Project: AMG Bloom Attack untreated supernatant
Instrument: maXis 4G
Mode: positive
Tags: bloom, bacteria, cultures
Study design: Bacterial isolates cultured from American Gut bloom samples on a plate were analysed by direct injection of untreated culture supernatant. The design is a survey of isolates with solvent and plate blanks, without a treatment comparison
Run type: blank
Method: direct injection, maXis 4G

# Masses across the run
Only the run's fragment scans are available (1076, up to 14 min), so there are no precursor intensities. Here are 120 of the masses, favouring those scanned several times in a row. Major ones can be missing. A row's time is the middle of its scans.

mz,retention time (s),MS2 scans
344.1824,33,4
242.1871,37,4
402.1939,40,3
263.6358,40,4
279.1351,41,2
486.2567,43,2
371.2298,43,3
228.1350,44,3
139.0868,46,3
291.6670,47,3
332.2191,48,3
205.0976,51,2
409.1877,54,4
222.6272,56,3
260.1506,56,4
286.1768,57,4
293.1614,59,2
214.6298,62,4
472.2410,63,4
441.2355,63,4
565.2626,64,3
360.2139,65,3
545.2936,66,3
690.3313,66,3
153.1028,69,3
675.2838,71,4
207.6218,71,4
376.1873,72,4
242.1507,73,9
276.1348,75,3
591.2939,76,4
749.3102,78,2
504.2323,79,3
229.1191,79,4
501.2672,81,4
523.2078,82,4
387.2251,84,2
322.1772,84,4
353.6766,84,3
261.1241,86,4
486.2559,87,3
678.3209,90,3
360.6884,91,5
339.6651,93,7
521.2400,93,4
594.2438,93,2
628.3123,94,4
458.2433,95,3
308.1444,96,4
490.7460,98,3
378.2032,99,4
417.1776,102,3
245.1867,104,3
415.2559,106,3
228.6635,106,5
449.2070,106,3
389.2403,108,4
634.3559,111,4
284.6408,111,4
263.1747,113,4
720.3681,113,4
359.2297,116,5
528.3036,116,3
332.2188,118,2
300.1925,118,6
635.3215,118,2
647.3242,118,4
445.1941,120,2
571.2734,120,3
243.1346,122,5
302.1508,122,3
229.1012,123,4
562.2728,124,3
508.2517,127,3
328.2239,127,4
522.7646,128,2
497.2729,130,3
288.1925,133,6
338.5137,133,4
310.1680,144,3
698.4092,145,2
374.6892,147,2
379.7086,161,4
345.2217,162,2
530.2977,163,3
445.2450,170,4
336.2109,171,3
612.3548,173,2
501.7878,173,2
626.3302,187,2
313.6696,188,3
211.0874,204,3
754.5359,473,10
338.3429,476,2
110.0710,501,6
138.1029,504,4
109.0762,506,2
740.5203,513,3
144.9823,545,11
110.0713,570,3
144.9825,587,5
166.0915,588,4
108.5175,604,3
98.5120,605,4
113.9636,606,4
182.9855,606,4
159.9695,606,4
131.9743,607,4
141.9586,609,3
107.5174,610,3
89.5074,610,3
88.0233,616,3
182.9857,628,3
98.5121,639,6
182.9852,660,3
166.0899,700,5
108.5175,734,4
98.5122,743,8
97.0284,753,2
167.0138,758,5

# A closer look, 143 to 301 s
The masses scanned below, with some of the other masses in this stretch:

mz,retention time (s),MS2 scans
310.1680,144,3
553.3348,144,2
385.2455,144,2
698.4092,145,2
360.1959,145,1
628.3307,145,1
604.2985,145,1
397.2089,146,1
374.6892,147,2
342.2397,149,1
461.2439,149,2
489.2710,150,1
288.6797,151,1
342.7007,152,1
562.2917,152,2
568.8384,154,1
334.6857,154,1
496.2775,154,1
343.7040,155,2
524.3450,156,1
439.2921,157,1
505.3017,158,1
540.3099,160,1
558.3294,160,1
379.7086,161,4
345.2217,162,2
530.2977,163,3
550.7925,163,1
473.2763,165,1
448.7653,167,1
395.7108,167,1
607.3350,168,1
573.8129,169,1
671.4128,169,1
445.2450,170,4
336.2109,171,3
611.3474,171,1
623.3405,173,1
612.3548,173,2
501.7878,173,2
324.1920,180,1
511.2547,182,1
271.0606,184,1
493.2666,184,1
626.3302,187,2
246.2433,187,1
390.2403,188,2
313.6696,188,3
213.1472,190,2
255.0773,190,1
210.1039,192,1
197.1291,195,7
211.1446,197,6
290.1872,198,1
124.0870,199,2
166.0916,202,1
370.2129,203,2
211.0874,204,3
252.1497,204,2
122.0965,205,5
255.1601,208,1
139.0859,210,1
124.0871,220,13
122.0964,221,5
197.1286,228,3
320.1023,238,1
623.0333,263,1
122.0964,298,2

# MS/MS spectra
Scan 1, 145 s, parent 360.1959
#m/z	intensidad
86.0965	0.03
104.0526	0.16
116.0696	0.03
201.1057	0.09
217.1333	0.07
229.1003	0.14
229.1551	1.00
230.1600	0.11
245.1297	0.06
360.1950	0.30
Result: Ion C16H30N3O4S+, likely [M+H]+ of C16H29N3O4S; structure open.
Candidates for C16H29N3O4S [M+H]+, with the chance of each: 0.26 Met-Pro-Ile, CCC(C)C(NC(=O)C1CCCN1C(=O)C(N)CCSC)C(=O)O; 0.21 Met-Pro-Leu, CSCCC(N)C(=O)N1CCCC1C(=O)NC(CC(C)C)C(=O)O; 0.53 not listed
Annotated peaks: 104.0526: C4H10NS+; 201.1057: C9H17N2OS+; 217.1333: C13H17N2O+; 229.1003: C10H17N2O2S+; 229.1551: C11H21N2O3+; 245.1297: C14H17N2O2+; 360.1950: C16H30N3O4S+ (precursor)

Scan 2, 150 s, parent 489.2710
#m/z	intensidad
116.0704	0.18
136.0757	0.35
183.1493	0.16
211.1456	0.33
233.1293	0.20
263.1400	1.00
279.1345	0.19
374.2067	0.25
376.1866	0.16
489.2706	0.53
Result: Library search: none. No formula scored well. Small ions: 116.0704 C5H10NO2+.

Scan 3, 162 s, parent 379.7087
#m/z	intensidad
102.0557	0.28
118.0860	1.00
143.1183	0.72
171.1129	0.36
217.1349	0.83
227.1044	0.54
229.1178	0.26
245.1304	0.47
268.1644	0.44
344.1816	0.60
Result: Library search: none. No formula scored well. Small ions: 143.1183 C7H15N2O+, 118.0860 C5H12NO2+, 102.0557 C4H8NO2+.

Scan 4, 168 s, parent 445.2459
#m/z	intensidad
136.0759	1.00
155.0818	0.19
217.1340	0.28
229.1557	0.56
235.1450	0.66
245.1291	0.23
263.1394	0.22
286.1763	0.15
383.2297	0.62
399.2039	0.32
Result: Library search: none. Candidate ion formulas, none certain: C23H33N4O5+, score 0.14. Losses from the precursor: C2H6O to 399.2039.

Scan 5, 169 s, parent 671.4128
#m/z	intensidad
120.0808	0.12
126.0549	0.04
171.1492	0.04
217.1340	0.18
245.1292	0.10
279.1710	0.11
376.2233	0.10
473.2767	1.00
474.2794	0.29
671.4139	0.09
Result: [M+H]+ of C35H54N6O7; a weak lead is CC(C)CC(NC(=O)C(Cc1ccccc1)NC(=O)C1CCCN1C(=O)C1CCCN1C(=O)C(NC(=O)C(N)C(C)C)C(C)C)C(=O)O or something close to it.
Annotated peaks: 120.0808: C8H10N+; 217.1340: C13H17N2O+; 245.1292: C14H17N2O2+; 279.1710: C15H23N2O3+; 376.2233: C20H30N3O4+; 473.2767: C25H37N4O5+; 671.4139: C35H55N6O7+ (precursor)

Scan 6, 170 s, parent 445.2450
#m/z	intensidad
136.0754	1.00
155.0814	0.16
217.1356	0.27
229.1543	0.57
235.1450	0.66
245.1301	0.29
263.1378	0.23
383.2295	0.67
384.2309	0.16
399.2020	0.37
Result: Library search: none. No formula scored well. Losses from the precursor: C2H6O to 399.2020.

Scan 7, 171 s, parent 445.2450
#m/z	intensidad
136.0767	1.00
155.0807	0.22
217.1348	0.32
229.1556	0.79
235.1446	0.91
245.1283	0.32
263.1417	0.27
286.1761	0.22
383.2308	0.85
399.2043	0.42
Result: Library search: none. Candidate ion formulas, none certain: C23H33N4O5+, score 0.12. Losses from the precursor: C2H6O to 399.2043. Small ions: 136.0767 C8H10NO+.

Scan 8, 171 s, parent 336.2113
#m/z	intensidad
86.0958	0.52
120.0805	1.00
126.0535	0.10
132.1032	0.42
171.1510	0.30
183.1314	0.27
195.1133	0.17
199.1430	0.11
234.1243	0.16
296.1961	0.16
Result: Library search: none. No formula scored well. Small ions: 120.0805 C8H10N+, 86.0958 C5H12N+.

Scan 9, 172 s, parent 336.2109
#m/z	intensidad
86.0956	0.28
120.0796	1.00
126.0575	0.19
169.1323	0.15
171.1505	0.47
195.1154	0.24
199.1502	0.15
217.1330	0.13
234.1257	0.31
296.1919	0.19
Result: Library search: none. No formula scored well. Small ions: 86.0956 C5H12N+.

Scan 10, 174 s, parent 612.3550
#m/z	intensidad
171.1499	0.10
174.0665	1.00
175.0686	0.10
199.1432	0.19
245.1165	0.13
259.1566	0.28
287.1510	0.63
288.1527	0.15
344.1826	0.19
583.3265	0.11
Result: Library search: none. No formula scored well. Small ions: 171.1499 C9H19N2O+.

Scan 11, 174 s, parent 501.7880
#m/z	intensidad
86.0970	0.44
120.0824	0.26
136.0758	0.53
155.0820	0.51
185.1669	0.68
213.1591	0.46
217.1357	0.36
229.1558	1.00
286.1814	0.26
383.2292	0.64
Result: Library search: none. No formula scored well. Small ions: 86.0970 C5H12N+.

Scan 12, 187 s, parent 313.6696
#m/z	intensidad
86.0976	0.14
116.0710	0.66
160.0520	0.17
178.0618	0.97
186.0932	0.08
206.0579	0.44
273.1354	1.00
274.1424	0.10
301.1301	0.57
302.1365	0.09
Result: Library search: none. No formula scored well.

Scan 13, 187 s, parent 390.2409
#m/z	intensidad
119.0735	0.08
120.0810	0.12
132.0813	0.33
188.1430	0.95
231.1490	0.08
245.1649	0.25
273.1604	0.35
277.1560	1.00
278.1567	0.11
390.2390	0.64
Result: Ion formula probably C21H32N3O4+.
Annotated peaks: 120.0810: C8H10N+; 132.0813: C9H10N+; 188.1430: C13H18N+; 231.1490: C14H19N2O+; 245.1649: C15H21N2O+; 273.1604: C16H21N2O2+; 277.1560: C15H21N2O3+; 390.2390: C21H32N3O4+ (precursor)

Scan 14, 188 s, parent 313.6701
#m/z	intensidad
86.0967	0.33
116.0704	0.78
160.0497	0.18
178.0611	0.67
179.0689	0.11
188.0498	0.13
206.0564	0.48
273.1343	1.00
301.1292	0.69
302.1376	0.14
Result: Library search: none. No formula scored well. Small ions: 86.0967 C5H12N+.

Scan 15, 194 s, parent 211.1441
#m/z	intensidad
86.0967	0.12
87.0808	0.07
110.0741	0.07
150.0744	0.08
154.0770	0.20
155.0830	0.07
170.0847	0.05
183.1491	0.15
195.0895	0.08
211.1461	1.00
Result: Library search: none. No formula scored well. Losses from the precursor: CO to 183.1491. Small ions: 86.0967 C5H12N+.

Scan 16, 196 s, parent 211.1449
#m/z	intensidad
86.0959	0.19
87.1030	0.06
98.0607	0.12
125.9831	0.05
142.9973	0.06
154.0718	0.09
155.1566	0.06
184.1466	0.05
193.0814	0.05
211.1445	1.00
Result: Ion C11H19N2O2+, likely [M+H]+ of C11H18N2O2; structure open.

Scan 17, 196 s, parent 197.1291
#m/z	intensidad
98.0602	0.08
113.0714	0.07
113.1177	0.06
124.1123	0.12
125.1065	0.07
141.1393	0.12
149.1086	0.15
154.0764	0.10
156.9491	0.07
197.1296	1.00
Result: Ion C10H17N2O2+, likely [M+H]+ of C10H16N2O2; structure open.

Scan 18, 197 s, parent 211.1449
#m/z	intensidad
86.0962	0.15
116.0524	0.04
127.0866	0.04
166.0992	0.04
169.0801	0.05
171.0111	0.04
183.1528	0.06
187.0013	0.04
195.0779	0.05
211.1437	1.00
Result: Ion C11H19N2O2+, likely [M+H]+ of C11H18N2O2; structure open.

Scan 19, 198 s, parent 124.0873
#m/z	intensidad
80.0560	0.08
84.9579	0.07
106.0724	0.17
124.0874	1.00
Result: Ion C6H10N3+, likely [M+H]+ of C6H9N3; structure open.

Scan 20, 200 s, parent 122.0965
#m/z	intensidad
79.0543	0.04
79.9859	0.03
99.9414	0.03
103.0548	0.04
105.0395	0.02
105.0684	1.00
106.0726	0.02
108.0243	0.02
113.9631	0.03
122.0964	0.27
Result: The ion is C8H12N+. This scan alone may not settle the call.

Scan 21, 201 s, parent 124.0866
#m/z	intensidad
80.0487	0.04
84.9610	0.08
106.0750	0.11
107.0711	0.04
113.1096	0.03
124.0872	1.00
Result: Ion formula probably C6H10N3+. This scan alone may not settle the call.

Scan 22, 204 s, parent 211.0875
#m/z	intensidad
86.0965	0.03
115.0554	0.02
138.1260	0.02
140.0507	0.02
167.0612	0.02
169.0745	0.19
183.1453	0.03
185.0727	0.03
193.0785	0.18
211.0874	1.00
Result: The ion is C13H11N2O+. This scan alone may not settle the call.

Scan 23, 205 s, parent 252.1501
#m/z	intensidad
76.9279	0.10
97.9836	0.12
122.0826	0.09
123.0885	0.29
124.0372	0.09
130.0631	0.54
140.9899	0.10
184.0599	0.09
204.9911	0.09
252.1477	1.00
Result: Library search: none. No formula scored well.

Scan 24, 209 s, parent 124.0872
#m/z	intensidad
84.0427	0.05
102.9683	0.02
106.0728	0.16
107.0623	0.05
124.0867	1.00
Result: Ion C6H10N3+, likely [M+H]+ of C6H9N3; structure open.

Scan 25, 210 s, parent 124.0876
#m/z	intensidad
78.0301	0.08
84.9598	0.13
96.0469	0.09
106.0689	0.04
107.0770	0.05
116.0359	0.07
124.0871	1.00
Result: The ion is C6H10N3+. This scan alone may not settle the call.

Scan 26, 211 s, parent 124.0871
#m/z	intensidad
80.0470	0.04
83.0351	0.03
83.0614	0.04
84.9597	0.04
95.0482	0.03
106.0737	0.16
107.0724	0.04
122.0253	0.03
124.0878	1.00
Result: Ion formula probably C6H10N3+.

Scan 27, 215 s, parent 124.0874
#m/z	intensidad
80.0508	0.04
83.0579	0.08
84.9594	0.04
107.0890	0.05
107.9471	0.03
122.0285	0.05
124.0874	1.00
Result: The ion is C6H10N3+. This scan alone may not settle the call.

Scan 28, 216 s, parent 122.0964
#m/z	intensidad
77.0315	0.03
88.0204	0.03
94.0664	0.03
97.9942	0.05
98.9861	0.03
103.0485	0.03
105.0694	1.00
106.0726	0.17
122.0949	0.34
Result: The ion is C8H12N+. This scan alone may not settle the call.
Annotated peaks: 105.0694: C8H9+ loss of NH3

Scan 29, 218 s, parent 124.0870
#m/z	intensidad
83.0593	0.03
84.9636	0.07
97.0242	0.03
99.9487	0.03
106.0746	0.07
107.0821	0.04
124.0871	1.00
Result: Ion formula probably C6H10N3+. This scan alone may not settle the call.

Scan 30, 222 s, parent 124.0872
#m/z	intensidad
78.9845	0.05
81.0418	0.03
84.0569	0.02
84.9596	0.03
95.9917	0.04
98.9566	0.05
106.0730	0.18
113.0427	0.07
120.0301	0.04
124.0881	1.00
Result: Ion C6H10N3+, likely [M+H]+ of C6H9N3; structure open.

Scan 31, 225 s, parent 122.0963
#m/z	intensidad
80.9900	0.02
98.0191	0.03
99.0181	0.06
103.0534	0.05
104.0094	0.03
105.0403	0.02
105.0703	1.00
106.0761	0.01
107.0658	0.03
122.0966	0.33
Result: The ion is C8H12N+. Likely class: Benzene and substituted derivatives. This scan alone may not settle the call.
Annotated peaks: 105.0703: C8H9+ loss of NH3; 122.0966: C8H12N+ (precursor)

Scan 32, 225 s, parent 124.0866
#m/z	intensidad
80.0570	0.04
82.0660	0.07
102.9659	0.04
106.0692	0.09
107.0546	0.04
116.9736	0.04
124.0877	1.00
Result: Ion formula probably C6H10N3+. This scan alone may not settle the call.

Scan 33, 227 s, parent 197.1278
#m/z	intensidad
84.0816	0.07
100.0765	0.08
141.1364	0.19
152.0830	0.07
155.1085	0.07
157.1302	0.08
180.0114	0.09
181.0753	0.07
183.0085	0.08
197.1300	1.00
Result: Ion formula probably C10H17N2O2+. This scan alone may not settle the call.

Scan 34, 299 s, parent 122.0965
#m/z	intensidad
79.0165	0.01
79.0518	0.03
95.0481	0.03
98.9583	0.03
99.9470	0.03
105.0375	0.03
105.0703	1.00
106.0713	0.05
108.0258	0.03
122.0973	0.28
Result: The ion is C8H12N+. This scan alone may not settle the call.
Annotated peaks: 105.0703: C8H9+ loss of NH3; 122.0973: C8H12N+ (precursor)

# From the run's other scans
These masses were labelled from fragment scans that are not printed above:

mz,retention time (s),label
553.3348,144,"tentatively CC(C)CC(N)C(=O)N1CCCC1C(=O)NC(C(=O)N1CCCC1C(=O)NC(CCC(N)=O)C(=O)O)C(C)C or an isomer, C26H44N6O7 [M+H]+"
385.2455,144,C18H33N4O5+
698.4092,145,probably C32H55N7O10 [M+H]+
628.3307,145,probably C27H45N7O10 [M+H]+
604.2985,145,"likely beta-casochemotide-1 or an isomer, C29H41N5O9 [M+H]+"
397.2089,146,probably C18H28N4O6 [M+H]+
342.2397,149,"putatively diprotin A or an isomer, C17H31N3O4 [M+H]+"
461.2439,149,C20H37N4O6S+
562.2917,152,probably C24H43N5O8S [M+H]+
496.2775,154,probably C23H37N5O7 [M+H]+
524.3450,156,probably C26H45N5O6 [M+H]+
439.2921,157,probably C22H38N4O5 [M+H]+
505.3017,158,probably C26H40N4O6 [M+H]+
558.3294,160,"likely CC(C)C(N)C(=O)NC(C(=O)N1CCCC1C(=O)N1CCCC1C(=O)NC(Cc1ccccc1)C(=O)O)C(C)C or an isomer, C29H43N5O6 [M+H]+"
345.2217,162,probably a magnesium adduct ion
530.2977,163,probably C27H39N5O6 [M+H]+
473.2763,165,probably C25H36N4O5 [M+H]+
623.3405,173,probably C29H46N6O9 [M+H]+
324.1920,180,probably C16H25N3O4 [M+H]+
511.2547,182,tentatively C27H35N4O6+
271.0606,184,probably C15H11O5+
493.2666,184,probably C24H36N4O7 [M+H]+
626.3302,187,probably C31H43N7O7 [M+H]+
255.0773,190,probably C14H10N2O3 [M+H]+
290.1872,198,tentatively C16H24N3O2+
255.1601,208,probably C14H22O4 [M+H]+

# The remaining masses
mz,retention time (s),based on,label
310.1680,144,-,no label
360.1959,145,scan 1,probably C16H29N3O4S [M+H]+
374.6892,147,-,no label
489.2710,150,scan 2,no label
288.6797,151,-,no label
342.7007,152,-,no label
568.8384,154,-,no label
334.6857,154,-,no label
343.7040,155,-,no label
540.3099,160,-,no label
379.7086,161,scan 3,no label
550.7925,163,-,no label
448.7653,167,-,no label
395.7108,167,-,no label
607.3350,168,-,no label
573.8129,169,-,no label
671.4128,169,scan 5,"tentatively CC(C)CC(NC(=O)C(Cc1ccccc1)NC(=O)C1CCCN1C(=O)C1CCCN1C(=O)C(NC(=O)C(N)C(C)C)C(C)C)C(=O)O or an isomer, C35H54N6O7 [M+H]+"
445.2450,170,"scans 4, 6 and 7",no label
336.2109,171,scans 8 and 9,no label
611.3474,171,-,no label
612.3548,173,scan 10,no label
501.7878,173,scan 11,no label
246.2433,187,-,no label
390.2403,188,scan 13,tentatively C21H32N3O4+
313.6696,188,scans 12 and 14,no label
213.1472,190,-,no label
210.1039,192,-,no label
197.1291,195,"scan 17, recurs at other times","probably C10H16N2O2 [M+H]+ (perhaps background, or a peak's tail)"
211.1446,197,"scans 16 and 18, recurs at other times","probably C11H18N2O2 [M+H]+ (perhaps background, or a peak's tail)"
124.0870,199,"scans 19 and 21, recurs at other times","probably C6H9N3 [M+H]+ (perhaps background, or a peak's tail)"
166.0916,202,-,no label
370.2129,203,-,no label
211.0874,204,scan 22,probably C13H11N2O+
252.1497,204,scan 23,no label
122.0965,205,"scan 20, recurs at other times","probably C8H12N+ (perhaps background, or a peak's tail)"
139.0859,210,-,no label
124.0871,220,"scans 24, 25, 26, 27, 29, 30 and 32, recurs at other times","probably C6H9N3 [M+H]+ (perhaps background, or a peak's tail)"
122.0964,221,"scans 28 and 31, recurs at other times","probably C8H12N+ (perhaps background, or a peak's tail)"
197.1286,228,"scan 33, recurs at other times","tentatively C10H17N2O2+ (perhaps background, or a peak's tail)"
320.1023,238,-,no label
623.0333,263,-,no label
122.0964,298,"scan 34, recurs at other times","probably C8H12N+ (perhaps background, or a peak's tail)"